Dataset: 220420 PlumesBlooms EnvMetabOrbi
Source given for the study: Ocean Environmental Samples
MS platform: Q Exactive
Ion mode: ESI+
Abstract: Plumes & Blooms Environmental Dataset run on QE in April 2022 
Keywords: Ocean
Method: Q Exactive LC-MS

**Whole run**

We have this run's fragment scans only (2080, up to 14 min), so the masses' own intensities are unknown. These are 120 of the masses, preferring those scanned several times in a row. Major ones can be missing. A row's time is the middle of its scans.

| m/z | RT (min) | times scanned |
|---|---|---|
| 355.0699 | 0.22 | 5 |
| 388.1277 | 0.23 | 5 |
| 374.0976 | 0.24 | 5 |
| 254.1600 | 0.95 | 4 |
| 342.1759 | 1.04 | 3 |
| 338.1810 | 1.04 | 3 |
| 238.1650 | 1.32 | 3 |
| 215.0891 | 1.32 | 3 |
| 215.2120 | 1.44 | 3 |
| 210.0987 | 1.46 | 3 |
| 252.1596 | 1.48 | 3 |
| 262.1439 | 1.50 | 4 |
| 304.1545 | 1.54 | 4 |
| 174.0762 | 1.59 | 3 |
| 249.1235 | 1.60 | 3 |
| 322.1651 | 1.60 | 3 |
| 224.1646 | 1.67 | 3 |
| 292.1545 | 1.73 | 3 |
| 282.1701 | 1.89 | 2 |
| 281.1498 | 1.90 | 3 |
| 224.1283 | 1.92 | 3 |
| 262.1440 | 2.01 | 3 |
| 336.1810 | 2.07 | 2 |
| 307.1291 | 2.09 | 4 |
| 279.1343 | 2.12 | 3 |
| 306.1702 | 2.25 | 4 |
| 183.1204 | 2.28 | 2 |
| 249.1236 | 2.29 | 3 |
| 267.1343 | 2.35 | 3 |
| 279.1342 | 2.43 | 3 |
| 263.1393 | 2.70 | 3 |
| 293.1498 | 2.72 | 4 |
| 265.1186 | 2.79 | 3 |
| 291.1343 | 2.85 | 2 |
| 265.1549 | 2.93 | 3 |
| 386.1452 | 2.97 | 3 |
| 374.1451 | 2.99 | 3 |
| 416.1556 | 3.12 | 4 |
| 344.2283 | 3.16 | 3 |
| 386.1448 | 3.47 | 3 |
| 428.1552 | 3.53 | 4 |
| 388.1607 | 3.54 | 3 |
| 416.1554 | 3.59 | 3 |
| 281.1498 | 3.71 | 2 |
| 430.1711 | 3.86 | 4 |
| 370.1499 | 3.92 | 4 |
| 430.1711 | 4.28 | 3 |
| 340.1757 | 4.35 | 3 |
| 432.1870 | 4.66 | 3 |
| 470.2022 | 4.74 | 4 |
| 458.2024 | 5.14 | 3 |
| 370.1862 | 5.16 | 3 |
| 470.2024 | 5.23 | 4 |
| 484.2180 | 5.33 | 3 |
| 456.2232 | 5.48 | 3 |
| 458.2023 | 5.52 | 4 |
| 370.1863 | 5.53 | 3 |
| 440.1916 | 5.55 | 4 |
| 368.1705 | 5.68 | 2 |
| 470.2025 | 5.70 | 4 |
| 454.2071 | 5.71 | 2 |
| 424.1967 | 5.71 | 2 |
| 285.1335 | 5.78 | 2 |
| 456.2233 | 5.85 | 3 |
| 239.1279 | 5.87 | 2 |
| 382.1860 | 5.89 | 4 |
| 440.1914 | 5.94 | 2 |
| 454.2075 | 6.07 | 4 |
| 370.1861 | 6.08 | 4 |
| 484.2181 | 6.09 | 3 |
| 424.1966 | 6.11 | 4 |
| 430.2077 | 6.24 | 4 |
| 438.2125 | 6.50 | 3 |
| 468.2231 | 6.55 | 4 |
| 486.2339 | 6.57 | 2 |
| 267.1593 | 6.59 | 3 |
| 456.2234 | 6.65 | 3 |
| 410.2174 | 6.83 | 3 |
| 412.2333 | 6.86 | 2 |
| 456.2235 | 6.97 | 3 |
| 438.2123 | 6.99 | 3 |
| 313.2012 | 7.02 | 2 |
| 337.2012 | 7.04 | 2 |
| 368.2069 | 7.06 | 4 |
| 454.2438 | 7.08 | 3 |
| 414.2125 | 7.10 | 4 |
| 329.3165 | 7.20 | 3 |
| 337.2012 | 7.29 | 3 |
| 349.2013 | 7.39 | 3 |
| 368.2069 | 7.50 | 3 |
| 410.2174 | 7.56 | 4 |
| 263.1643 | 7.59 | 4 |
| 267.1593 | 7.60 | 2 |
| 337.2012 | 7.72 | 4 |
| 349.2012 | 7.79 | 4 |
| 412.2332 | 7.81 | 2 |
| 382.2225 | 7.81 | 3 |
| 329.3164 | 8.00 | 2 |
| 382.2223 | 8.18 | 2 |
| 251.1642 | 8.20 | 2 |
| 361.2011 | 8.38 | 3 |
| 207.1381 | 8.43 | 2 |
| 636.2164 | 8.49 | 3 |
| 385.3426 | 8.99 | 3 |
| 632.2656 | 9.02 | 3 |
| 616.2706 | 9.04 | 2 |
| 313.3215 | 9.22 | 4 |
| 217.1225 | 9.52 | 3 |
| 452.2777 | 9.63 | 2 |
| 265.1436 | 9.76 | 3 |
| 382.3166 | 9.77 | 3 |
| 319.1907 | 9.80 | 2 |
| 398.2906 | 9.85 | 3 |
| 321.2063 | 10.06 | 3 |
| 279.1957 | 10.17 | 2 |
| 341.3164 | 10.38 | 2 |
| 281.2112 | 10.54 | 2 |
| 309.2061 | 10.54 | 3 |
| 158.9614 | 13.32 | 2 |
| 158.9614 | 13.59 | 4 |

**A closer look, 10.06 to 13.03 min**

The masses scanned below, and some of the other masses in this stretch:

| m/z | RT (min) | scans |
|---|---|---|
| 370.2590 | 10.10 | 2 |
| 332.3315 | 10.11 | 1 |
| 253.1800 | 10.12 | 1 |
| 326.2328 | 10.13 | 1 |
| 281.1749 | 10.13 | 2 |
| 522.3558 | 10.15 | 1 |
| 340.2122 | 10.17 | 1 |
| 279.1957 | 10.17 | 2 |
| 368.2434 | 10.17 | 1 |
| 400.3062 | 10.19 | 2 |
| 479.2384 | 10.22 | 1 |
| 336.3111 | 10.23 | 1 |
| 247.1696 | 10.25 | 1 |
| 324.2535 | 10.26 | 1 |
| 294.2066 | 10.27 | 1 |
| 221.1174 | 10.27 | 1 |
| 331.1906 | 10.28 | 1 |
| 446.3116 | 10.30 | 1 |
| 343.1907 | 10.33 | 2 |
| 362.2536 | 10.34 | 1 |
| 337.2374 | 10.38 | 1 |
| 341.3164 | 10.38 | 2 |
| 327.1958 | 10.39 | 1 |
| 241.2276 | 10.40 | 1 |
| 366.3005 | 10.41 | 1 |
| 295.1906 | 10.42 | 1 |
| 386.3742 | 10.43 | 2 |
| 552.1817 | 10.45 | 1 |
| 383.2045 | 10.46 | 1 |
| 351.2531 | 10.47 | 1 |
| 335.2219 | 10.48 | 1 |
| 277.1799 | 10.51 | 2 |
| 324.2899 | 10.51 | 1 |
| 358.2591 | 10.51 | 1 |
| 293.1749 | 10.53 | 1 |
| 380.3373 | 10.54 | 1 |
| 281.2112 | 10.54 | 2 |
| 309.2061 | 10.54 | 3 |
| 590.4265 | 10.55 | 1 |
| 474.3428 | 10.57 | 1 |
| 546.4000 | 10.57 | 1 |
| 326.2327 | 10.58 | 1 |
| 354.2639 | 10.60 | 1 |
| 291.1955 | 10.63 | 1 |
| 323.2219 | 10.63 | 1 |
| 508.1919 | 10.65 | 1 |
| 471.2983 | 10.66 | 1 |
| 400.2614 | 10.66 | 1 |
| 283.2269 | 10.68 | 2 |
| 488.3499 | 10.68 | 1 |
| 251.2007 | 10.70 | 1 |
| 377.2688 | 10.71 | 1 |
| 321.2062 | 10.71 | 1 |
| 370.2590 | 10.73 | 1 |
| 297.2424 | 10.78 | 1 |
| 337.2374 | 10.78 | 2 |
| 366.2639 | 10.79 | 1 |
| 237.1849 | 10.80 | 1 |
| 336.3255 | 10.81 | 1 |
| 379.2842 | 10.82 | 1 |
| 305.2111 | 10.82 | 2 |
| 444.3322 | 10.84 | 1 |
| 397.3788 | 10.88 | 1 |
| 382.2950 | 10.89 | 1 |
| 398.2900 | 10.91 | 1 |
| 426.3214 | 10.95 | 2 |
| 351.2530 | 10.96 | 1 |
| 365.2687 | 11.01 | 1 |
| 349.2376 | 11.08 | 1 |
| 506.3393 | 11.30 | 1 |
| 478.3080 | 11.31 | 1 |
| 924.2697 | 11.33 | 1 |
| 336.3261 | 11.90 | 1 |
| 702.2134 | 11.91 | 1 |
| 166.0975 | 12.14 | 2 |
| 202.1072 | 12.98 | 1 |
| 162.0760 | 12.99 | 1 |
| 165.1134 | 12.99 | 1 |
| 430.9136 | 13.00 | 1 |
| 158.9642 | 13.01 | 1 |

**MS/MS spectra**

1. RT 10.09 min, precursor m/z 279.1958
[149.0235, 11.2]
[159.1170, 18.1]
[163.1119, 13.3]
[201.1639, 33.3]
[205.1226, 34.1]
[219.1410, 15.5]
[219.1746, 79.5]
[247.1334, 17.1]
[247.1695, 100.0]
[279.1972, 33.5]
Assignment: The ion is C17H27O3+. Confidence 1.00.
Annotated peaks:
- 159.1170 C12H15+ loss of C5H12O3
- 163.1119 C11H15O+ loss of C6H12O2
- 201.1639 C15H21+ loss of C2H6O3
- 205.1226 C13H17O2+ loss of C4H10O
- 219.1746 C15H23O+ loss of C2H4O2
- 247.1695 C16H23O2+ loss of CH4O
- 279.1972 C17H27O3+ (precursor)

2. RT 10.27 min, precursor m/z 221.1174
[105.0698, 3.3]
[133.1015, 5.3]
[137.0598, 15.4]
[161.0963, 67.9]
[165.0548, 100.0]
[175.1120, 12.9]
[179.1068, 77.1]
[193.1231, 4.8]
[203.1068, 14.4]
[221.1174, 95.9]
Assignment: The ion is C13H17O3+. Confidence 1.00.
Annotated peaks:
- 133.1015 C10H13+ loss of C3H4O3
- 137.0598 C8H9O2+ loss of C5H8O
- 161.0963 C11H13O+ loss of C2H4O2
- 165.0548 C9H9O3+ loss of C4H8
- 175.1120 C12H15O+ loss of CH2O2
- 179.1068 C11H15O2+ loss of C2H2O
- 193.1231 C12H17O2+ loss of CO
- 203.1068 C13H15O2+ loss of H2O
- 221.1174 C13H17O3+ (precursor)

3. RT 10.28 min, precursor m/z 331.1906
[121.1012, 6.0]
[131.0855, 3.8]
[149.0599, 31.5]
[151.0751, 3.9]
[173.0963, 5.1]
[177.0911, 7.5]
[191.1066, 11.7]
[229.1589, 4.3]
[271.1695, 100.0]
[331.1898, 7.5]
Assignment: The ion is C20H27O4+. Confidence 1.00.
Annotated peaks:
- 121.1012 C9H13+
- 149.0599 C9H9O2+ loss of C11H18O2
- 173.0963 C12H13O+ loss of C8H14O3
- 177.0911 C11H13O2+ loss of C9H14O2
- 191.1066 C12H15O2+ loss of C8H12O2
- 229.1589 C16H21O+ loss of C4H6O3
- 271.1695 C18H23O2+ loss of C2H4O2
- 331.1898 C20H27O4+ (precursor)

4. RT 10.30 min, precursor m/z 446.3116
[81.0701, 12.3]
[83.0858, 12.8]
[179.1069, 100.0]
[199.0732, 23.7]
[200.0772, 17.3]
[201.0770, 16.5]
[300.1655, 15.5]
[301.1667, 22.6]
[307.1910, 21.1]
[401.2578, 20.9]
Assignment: Small ions: 83.0858 C6H11+, 81.0701 C6H9+. No formula scored well. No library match.

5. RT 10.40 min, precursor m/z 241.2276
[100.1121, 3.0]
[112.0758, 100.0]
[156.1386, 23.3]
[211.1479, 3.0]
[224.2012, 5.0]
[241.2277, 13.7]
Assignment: The ion is C14H29N2O+. Confidence 0.99.
Annotated peaks:
- 112.0758 C6H10NO+ loss of C8H19N
- 156.1386 C9H18NO+ loss of C5H11N
- 224.2012 C14H26NO+ loss of NH3
- 241.2277 C14H29N2O+ (precursor)
Possible structures for C14H28N2O [M+H]+ (probability):
- N,N-dibutylpiperidine-1-carboxamide, CCCCN(CCCC)C(=O)N1CCCCC1, p=0.30
- other, p=0.70

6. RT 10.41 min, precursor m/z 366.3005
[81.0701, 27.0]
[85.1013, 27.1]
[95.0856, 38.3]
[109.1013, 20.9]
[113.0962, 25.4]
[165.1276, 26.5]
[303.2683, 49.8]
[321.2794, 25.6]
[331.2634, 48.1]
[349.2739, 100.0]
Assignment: The ion is C22H40NO3+. Confidence 1.00.
Annotated peaks:
- 81.0701 C6H9+
- 85.1013 C6H13+
- 95.0856 C7H11+
- 109.1013 C8H13+
- 113.0962 C7H13O+
- 165.1276 C11H17O+
- 303.2683 C21H35O+ loss of CH5NO2
- 321.2794 C21H37O2+ loss of CH3NO
- 331.2634 C22H35O2+ loss of H2O + NH3
- 349.2739 C22H37O3+ loss of NH3

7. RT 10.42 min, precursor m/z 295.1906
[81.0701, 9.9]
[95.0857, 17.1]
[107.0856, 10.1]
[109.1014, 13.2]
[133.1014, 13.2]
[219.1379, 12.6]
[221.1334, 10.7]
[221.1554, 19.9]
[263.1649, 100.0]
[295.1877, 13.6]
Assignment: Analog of Methyl jasmonate (CCC=CCC1C(=O)CCC1CC(=O)OC); mass difference +70.0419, +C4H6O. 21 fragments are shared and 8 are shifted. Ion C17H27O4+, neutral C17H26O4. The link is tentative.
Annotated peaks:
- 81.0701 C6H9+
- 95.0857 C7H11+
- 107.0856 C8H11+ loss of C9H16O4
- 109.1014 C8H13+ loss of C9H14O4
- 133.1014 C10H13+ loss of C7H14O4
- 219.1379 C14H19O2+ loss of C3H8O2
- 263.1649 C16H23O3+ loss of CH4O
- 295.1877 C17H27O4+ (precursor)

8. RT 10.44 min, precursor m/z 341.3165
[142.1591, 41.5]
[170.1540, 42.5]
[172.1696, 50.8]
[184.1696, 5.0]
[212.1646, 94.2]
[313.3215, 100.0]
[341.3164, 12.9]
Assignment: The ion is C20H41N2O2+. Confidence 1.00.
Annotated peaks:
- 142.1591 C9H20N+ loss of C11H21NO2
- 170.1540 C10H20NO+ loss of C10H21NO
- 172.1696 C10H22NO+ loss of C10H19NO
- 184.1696 C11H22NO+ loss of C9H19NO
- 212.1646 C12H22NO2+ loss of C8H19N
- 313.3215 C19H41N2O+ loss of CO
- 341.3164 C20H41N2O2+ (precursor)

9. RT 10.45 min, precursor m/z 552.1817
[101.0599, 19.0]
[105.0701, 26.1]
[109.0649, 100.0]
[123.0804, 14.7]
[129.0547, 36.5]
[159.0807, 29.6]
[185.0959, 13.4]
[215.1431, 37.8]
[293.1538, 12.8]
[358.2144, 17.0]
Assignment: Small ions: 129.0547 C6H9O3+, 123.0804 C8H11O+, 109.0649 C7H9O+, 105.0701 C8H9+, 101.0599 C5H9O2+. Tentative formulas, best first: C24H30N3O12+, score 0.08. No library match.

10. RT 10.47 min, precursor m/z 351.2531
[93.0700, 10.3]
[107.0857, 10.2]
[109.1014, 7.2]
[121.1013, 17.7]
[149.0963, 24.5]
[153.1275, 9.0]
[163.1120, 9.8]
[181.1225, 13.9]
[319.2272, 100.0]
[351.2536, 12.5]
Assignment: The ion is C21H35O4+. Confidence 1.00.
Annotated peaks:
- 93.0700 C7H9+
- 107.0857 C8H11+
- 109.1014 C8H13+
- 121.1013 C9H13+
- 149.0963 C10H13O+
- 153.1275 C10H17O+ loss of C11H18O3
- 163.1120 C11H15O+ loss of C10H20O3
- 181.1225 C11H17O2+ loss of C10H18O2
- 319.2272 C20H31O3+ loss of CH4O
- 351.2536 C21H35O4+ (precursor)

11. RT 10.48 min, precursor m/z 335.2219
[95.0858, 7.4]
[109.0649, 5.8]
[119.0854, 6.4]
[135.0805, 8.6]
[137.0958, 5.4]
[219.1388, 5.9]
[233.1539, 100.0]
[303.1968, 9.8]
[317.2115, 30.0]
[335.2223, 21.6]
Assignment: The ion is C20H31O4+. Confidence 1.00.
Annotated peaks:
- 95.0858 C7H11+
- 109.0649 C7H9O+
- 119.0854 C9H11+
- 135.0805 C9H11O+
- 137.0958 C9H13O+ loss of C11H18O3
- 219.1388 C14H19O2+ loss of C6H12O2
- 233.1539 C15H21O2+ loss of C5H10O2
- 317.2115 C20H29O3+ loss of H2O
- 335.2223 C20H31O4+ (precursor)

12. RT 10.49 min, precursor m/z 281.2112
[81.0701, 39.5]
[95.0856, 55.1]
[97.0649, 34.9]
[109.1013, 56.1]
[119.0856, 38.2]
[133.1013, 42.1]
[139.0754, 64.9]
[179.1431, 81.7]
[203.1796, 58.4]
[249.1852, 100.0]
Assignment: The ion is C17H29O3+. Confidence 1.00.
Annotated peaks:
- 81.0701 C6H9+
- 95.0856 C7H11+ loss of C10H18O3
- 97.0649 C6H9O+ loss of C11H20O2
- 109.1013 C8H13+ loss of C9H16O3
- 119.0856 C9H11+ loss of C8H18O3
- 133.1013 C10H13+ loss of C7H16O3
- 139.0754 C8H11O2+ loss of C9H18O
- 179.1431 C12H19O+ loss of C5H10O2
- 203.1796 C15H23+ loss of C2H6O3
- 249.1852 C16H25O2+ loss of CH4O

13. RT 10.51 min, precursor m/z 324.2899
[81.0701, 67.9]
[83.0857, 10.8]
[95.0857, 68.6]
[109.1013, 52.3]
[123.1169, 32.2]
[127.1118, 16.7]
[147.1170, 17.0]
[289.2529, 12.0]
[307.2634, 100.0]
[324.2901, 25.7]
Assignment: The ion is C20H38NO2+. Confidence 1.00.
Annotated peaks:
- 81.0701 C6H9+
- 83.0857 C6H11+
- 95.0857 C7H11+
- 109.1013 C8H13+
- 123.1169 C9H15+
- 127.1118 C8H15O+ loss of C12H23NO
- 147.1170 C11H15+
- 289.2529 C20H33O+ loss of H2O + NH3
- 307.2634 C20H35O2+ loss of NH3
- 324.2901 C20H38NO2+ (precursor)

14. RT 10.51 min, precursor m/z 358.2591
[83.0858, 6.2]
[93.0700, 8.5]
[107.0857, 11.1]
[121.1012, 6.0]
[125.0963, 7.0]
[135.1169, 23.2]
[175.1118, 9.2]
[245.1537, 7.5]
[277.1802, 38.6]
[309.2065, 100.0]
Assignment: Likely formula C19H32O5 ([M+NH4]+, ion C19H36NO5+). Confidence 0.98.
Annotated peaks:
- 83.0858 C6H11+
- 93.0700 C7H9+
- 107.0857 C8H11+
- 121.1012 C9H13+
- 125.0963 C8H13O+
- 135.1169 C10H15+
- 175.1118 C12H15O+
- 245.1537 C16H21O2+
- 277.1802 C17H25O3+
- 309.2065 C18H29O4+

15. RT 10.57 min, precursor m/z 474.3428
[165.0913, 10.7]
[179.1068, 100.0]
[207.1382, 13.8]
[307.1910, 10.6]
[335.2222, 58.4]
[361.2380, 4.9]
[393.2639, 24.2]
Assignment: Small ions: 165.0913 C10H13O2+. Tentative formulas, best first: C25H48NO7+, score 0.38. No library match.

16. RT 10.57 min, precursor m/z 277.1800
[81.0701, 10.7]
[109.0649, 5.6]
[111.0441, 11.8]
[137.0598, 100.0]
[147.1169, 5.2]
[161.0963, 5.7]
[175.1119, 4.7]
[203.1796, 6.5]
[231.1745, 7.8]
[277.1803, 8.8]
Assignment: The ion is C17H25O3+. Confidence 1.00.
Annotated peaks:
- 81.0701 C6H9+ loss of C11H16O3
- 109.0649 C7H9O+ loss of C10H16O2
- 111.0441 C6H7O2+ loss of C11H18O
- 137.0598 C8H9O2+ loss of C9H16O
- 147.1169 C11H15+ loss of C6H10O3
- 161.0963 C11H13O+ loss of C6H12O2
- 175.1119 C12H15O+ loss of C5H10O2
- 203.1796 C15H23+ loss of C2H2O3
- 231.1745 C16H23O+ loss of CH2O2
- 277.1803 C17H25O3+ (precursor)

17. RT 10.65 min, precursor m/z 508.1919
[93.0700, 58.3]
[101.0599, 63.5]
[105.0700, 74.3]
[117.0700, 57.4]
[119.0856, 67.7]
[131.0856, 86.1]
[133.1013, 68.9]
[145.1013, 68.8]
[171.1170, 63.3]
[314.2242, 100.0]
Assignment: Small ions: 171.1170 C13H15+, 145.1013 C11H13+, 133.1013 C10H13+, 131.0856 C10H11+, 119.0856 C9H11+, 117.0700 C9H9+, 105.0700 C8H9+, 101.0599 C5H9O2+, 93.0700 C7H9+. Tentative formulas, best first: C25H35NO6PS+, score 0.11. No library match.

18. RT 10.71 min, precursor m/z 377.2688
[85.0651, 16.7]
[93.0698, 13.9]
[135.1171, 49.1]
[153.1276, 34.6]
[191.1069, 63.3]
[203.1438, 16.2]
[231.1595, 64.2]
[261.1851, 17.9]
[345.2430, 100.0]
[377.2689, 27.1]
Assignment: The ion is C23H37O4+. Confidence 0.98.
Annotated peaks:
- 85.0651 C5H9O+
- 93.0698 C7H9+
- 135.1171 C10H15+
- 153.1276 C10H17O+
- 191.1069 C12H15O2+ loss of C11H22O2
- 203.1438 C14H19O+ loss of C9H18O3
- 231.1595 C12H23O4+ loss of C11H14
- 261.1851 C17H25O2+ loss of C6H12O2
- 345.2430 C22H33O3+ loss of CH4O
- 377.2689 C23H37O4+ (precursor)

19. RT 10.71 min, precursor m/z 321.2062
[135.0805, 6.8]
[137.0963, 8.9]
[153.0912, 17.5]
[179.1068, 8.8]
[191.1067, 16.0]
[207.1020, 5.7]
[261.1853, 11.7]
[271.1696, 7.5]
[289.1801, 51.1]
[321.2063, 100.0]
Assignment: The ion is C19H29O4+. Confidence 1.00.
Annotated peaks:
- 135.0805 C9H11O+ loss of C10H18O3
- 137.0963 C9H13O+ loss of C10H16O3
- 153.0912 C9H13O2+ loss of C10H16O2
- 179.1068 C11H15O2+ loss of C8H14O2
- 191.1067 C12H15O2+ loss of C7H14O2
- 207.1020 C12H15O3+ loss of C7H14O
- 261.1853 C17H25O2+ loss of C2H4O2
- 271.1696 C18H23O2+
- 289.1801 C18H25O3+ loss of CH4O
- 321.2063 C19H29O4+ (precursor)

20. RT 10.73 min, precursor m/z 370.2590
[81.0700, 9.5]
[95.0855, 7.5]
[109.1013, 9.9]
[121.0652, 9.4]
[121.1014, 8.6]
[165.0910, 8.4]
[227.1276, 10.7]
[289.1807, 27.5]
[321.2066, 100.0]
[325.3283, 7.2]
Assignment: Likely formula C20H32O5 ([M+NH4]+, ion C20H36NO5+). Confidence 0.97.
Annotated peaks:
- 81.0700 C6H9+
- 95.0855 C7H11+
- 109.1013 C8H13+
- 121.0652 C8H9O+
- 121.1014 C9H13+
- 165.0910 C10H13O2+
- 227.1276 C12H19O4+ loss of C8H17NO
- 289.1807 C18H25O3+
- 321.2066 C19H29O4+

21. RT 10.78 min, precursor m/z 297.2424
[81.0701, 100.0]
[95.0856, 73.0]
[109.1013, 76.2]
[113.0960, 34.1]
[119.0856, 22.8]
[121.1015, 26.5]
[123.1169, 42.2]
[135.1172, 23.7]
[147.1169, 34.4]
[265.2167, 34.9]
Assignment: The ion is C18H33O3+. Confidence 1.00.
Annotated peaks:
- 81.0701 C6H9+
- 95.0856 C7H11+
- 109.1013 C8H13+ loss of C10H20O3
- 113.0960 C7H13O+ loss of C11H20O2
- 119.0856 C9H11+
- 121.1015 C9H13+ loss of C9H20O3
- 123.1169 C9H15+ loss of C9H18O3
- 135.1172 C10H15+ loss of C8H18O3
- 147.1169 C11H15+
- 265.2167 C17H29O2+ loss of CH4O

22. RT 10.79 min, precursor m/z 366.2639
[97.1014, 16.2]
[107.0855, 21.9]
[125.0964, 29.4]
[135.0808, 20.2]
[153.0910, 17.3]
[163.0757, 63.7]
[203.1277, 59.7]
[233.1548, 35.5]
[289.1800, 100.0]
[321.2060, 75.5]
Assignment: Likely formula C21H32O4 ([M+NH4]+, ion C21H36NO4+). Confidence 0.95.
Annotated peaks:
- 97.1014 C7H13+
- 107.0855 C8H11+
- 125.0964 C8H13O+
- 135.0808 C9H11O+
- 153.0910 C9H13O2+
- 163.0757 C10H11O2+
- 203.1277 C10H19O4+ loss of C11H17N
- 233.1548 C15H21O2+ loss of C6H15NO2
- 289.1800 C18H25O3+
- 321.2060 C19H29O4+ loss of C2H7N

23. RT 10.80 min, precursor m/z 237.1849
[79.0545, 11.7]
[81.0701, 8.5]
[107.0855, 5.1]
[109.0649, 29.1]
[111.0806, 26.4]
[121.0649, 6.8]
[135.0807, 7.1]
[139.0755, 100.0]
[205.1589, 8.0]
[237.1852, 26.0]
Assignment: The ion is C15H25O2+. Confidence 1.00.
Annotated peaks:
- 79.0545 C6H7+ loss of C9H18O2
- 81.0701 C6H9+ loss of C9H16O2
- 107.0855 C8H11+ loss of C7H14O2
- 109.0649 C7H9O+ loss of C8H16O
- 111.0806 C7H11O+ loss of C8H14O
- 121.0649 C8H9O+ loss of C7H16O
- 135.0807 C9H11O+ loss of C6H14O
- 139.0755 C8H11O2+ loss of C7H14
- 205.1589 C14H21O+ loss of CH4O
- 237.1852 C15H25O2+ (precursor)

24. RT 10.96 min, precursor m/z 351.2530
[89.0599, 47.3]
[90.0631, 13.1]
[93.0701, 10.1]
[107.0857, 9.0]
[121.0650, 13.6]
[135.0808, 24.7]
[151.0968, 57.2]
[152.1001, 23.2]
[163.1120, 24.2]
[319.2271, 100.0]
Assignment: Likely formula C21H34O4 ([M+H]+, ion C21H35O4+). Confidence 0.96.
Annotated peaks:
- 93.0701 C7H9+
- 107.0857 C8H11+
- 121.0650 C8H9O+
- 135.0808 C9H11O+
- 151.0968 C6H15O4+
- 163.1120 C11H15O+ loss of C10H20O3
- 319.2271 C20H31O3+ loss of CH4O

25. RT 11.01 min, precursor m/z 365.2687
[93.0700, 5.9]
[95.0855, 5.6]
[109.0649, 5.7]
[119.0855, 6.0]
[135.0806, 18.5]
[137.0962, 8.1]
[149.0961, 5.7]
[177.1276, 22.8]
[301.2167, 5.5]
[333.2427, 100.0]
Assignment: The ion is C22H37O4+. Confidence 1.00.
Annotated peaks:
- 93.0700 C7H9+
- 95.0855 C7H11+
- 109.0649 C7H9O+
- 119.0855 C9H11+
- 135.0806 C9H11O+
- 137.0962 C9H13O+
- 149.0961 C10H13O+
- 177.1276 C12H17O+ loss of C10H20O3
- 301.2167 C20H29O2+
- 333.2427 C21H33O3+ loss of CH4O

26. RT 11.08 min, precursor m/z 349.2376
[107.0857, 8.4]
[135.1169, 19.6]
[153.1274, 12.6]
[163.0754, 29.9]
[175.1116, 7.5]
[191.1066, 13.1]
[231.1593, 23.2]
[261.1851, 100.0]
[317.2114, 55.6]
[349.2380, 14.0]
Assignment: Likely formula C21H32O4 ([M+H]+, ion C21H33O4+). Confidence 0.90.
Annotated peaks:
- 107.0857 C8H11+
- 135.1169 C10H15+
- 153.1274 C10H17O+ loss of C11H16O3
- 163.0754 C10H11O2+ loss of C11H22O2
- 175.1116 C12H15O+ loss of C9H18O3
- 191.1066 C12H15O2+ loss of C9H18O2
- 231.1593 C12H23O4+ loss of C9H10
- 261.1851 C17H25O2+ loss of C4H8O2
- 317.2114 C20H29O3+ loss of CH4O
- 349.2380 C21H33O4+ (precursor)

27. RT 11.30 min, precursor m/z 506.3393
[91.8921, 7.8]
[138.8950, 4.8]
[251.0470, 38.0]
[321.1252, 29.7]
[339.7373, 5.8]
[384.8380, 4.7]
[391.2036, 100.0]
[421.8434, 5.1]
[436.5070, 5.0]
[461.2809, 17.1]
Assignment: Losses from the precursor: C2H7N to 461.2809. Tentative formulas, best first: C29H49NO4P+, score 0.29. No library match.

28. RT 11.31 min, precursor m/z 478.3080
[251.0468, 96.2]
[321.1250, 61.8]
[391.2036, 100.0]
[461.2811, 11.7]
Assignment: Losses from the precursor: NH3 to 461.2811. Tentative formulas, best first: C27H45NO4P+, score 0.86; C32H41NNaO+, score 0.11. Assuming C27H45NO4P+: fragment formulas: 461.2811 C27H42O4P+, 391.2036 C22H32O4P+, 321.1250 C17H22O4P+, 251.0468 C12H12O4P+. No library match.

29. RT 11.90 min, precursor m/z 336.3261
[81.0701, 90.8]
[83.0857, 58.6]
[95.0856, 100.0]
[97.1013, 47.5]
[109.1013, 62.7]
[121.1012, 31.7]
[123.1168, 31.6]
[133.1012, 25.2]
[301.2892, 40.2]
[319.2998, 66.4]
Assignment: The ion is C22H42NO+. Confidence 0.99.
Annotated peaks:
- 81.0701 C6H9+
- 83.0857 C6H11+
- 95.0856 C7H11+
- 97.1013 C7H13+
- 109.1013 C8H13+
- 121.1012 C9H13+
- 123.1168 C9H15+
- 133.1012 C10H13+
- 301.2892 C22H37+ loss of H2O + NH3
- 319.2998 C22H39O+ loss of NH3

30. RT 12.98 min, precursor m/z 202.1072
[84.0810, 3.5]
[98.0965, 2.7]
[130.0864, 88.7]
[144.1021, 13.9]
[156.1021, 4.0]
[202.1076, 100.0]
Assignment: The ion is C9H16NO4+. Confidence 1.00. Likely class: Carboxylic acids and derivatives.
Annotated peaks:
- 130.0864 C6H12NO2+ loss of C3H4O2
- 144.1021 C7H14NO2+ loss of C2H2O2
- 156.1021 C8H14NO2+ loss of CH2O2
- 202.1076 C9H16NO4+ (precursor)

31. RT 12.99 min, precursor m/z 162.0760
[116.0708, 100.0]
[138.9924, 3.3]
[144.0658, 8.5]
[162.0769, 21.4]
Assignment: Likely formula C6H11NO4 ([M+H]+, ion C6H12NO4+). Confidence 0.89.
Annotated peaks:
- 116.0708 C5H10NO2+ loss of CH2O2
- 144.0658 C6H10NO3+ loss of H2O
- 162.0769 C6H12NO4+ (precursor)

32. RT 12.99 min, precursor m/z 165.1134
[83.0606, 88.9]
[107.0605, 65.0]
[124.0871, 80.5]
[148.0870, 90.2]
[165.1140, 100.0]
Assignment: The ion is C8H13N4+. Confidence 1.00.
Annotated peaks:
- 83.0606 C4H7N2+ loss of C4H6N2
- 107.0605 C6H7N2+ loss of C2H6N2
- 124.0871 C6H10N3+ loss of C2H3N
- 148.0870 C8H10N3+ loss of NH3
- 165.1140 C8H13N4+ (precursor)

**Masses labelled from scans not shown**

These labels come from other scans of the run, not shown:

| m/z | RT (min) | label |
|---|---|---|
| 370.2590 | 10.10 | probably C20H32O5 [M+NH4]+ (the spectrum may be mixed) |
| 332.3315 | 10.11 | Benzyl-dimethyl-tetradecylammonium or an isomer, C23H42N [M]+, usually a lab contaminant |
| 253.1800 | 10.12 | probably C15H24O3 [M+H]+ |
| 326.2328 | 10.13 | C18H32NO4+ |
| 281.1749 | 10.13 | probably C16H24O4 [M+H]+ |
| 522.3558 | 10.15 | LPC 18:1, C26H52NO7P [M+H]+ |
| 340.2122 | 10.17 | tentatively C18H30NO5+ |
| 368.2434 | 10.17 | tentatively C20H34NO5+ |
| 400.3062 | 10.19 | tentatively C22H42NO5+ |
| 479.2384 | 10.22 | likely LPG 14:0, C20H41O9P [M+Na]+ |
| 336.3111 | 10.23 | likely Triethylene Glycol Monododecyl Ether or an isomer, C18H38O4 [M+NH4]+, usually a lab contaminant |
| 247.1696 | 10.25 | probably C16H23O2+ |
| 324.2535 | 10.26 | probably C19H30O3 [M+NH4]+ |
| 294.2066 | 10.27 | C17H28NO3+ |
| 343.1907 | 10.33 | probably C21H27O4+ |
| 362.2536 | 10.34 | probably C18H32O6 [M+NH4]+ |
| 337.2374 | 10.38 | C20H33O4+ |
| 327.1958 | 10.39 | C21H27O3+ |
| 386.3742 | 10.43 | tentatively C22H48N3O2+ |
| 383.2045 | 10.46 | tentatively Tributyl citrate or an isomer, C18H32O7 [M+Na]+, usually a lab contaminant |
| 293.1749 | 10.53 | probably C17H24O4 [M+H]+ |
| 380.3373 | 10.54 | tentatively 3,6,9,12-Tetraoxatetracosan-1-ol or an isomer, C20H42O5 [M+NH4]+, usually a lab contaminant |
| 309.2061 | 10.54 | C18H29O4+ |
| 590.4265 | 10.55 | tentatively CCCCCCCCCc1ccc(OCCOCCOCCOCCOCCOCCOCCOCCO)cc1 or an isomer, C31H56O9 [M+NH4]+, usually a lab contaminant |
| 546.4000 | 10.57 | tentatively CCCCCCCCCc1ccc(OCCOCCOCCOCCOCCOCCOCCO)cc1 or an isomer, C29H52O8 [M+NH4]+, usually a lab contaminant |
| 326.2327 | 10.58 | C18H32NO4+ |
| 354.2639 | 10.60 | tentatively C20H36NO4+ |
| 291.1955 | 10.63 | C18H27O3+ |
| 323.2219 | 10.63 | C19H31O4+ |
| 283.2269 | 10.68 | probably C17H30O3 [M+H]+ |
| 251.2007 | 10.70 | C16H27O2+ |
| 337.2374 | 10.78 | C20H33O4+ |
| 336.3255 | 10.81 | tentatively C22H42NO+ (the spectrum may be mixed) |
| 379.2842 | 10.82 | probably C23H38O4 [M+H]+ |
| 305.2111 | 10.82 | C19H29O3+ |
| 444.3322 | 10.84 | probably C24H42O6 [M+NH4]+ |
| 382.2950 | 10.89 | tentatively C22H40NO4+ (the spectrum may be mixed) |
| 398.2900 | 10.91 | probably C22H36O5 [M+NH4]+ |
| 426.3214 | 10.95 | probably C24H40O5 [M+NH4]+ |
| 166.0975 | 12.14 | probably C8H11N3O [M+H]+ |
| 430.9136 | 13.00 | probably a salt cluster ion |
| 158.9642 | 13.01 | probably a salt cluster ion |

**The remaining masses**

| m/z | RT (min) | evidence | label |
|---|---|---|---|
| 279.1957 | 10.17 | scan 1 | C17H27O3+ |
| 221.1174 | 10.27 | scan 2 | C13H17O3+ |
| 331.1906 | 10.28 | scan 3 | C20H27O4+ |
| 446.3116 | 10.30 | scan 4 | no label |
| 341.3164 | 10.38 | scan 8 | C20H41N2O2+ |
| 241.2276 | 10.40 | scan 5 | C14H29N2O+ |
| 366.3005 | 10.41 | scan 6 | C22H40NO3+ |
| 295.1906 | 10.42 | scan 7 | C17H27O4+ |
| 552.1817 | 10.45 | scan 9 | no label |
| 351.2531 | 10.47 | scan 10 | C21H35O4+ |
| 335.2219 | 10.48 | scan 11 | C20H31O4+ |
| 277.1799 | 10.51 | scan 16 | C17H25O3+ |
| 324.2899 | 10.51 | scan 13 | C20H38NO2+ |
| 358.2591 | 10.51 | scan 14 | probably C19H32O5 [M+NH4]+ |
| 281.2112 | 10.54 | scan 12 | C17H29O3+ |
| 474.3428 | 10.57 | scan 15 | no label |
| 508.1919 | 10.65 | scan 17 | no label |
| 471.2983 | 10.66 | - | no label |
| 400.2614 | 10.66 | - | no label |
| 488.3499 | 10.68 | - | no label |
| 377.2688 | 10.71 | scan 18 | C23H37O4+ |
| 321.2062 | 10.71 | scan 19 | C19H29O4+ |
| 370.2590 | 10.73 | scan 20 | probably C20H32O5 [M+NH4]+ |
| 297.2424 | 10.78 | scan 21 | C18H33O3+ |
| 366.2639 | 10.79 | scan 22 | probably C21H32O4 [M+NH4]+ |
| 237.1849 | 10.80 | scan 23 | C15H25O2+ |
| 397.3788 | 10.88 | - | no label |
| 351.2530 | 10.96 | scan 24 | probably C21H34O4 [M+H]+ |
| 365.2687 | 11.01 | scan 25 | C22H37O4+ |
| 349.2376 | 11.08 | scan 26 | probably C21H32O4 [M+H]+ |
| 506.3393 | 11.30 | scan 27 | no label |
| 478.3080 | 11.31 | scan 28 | no label |
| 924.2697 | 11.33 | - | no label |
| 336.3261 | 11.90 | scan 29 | C22H42NO+ |
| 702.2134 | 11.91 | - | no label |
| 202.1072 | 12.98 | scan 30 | C9H16NO4+ |
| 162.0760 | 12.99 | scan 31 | probably C6H11NO4 [M+H]+ |
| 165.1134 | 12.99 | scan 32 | C8H13N4+ |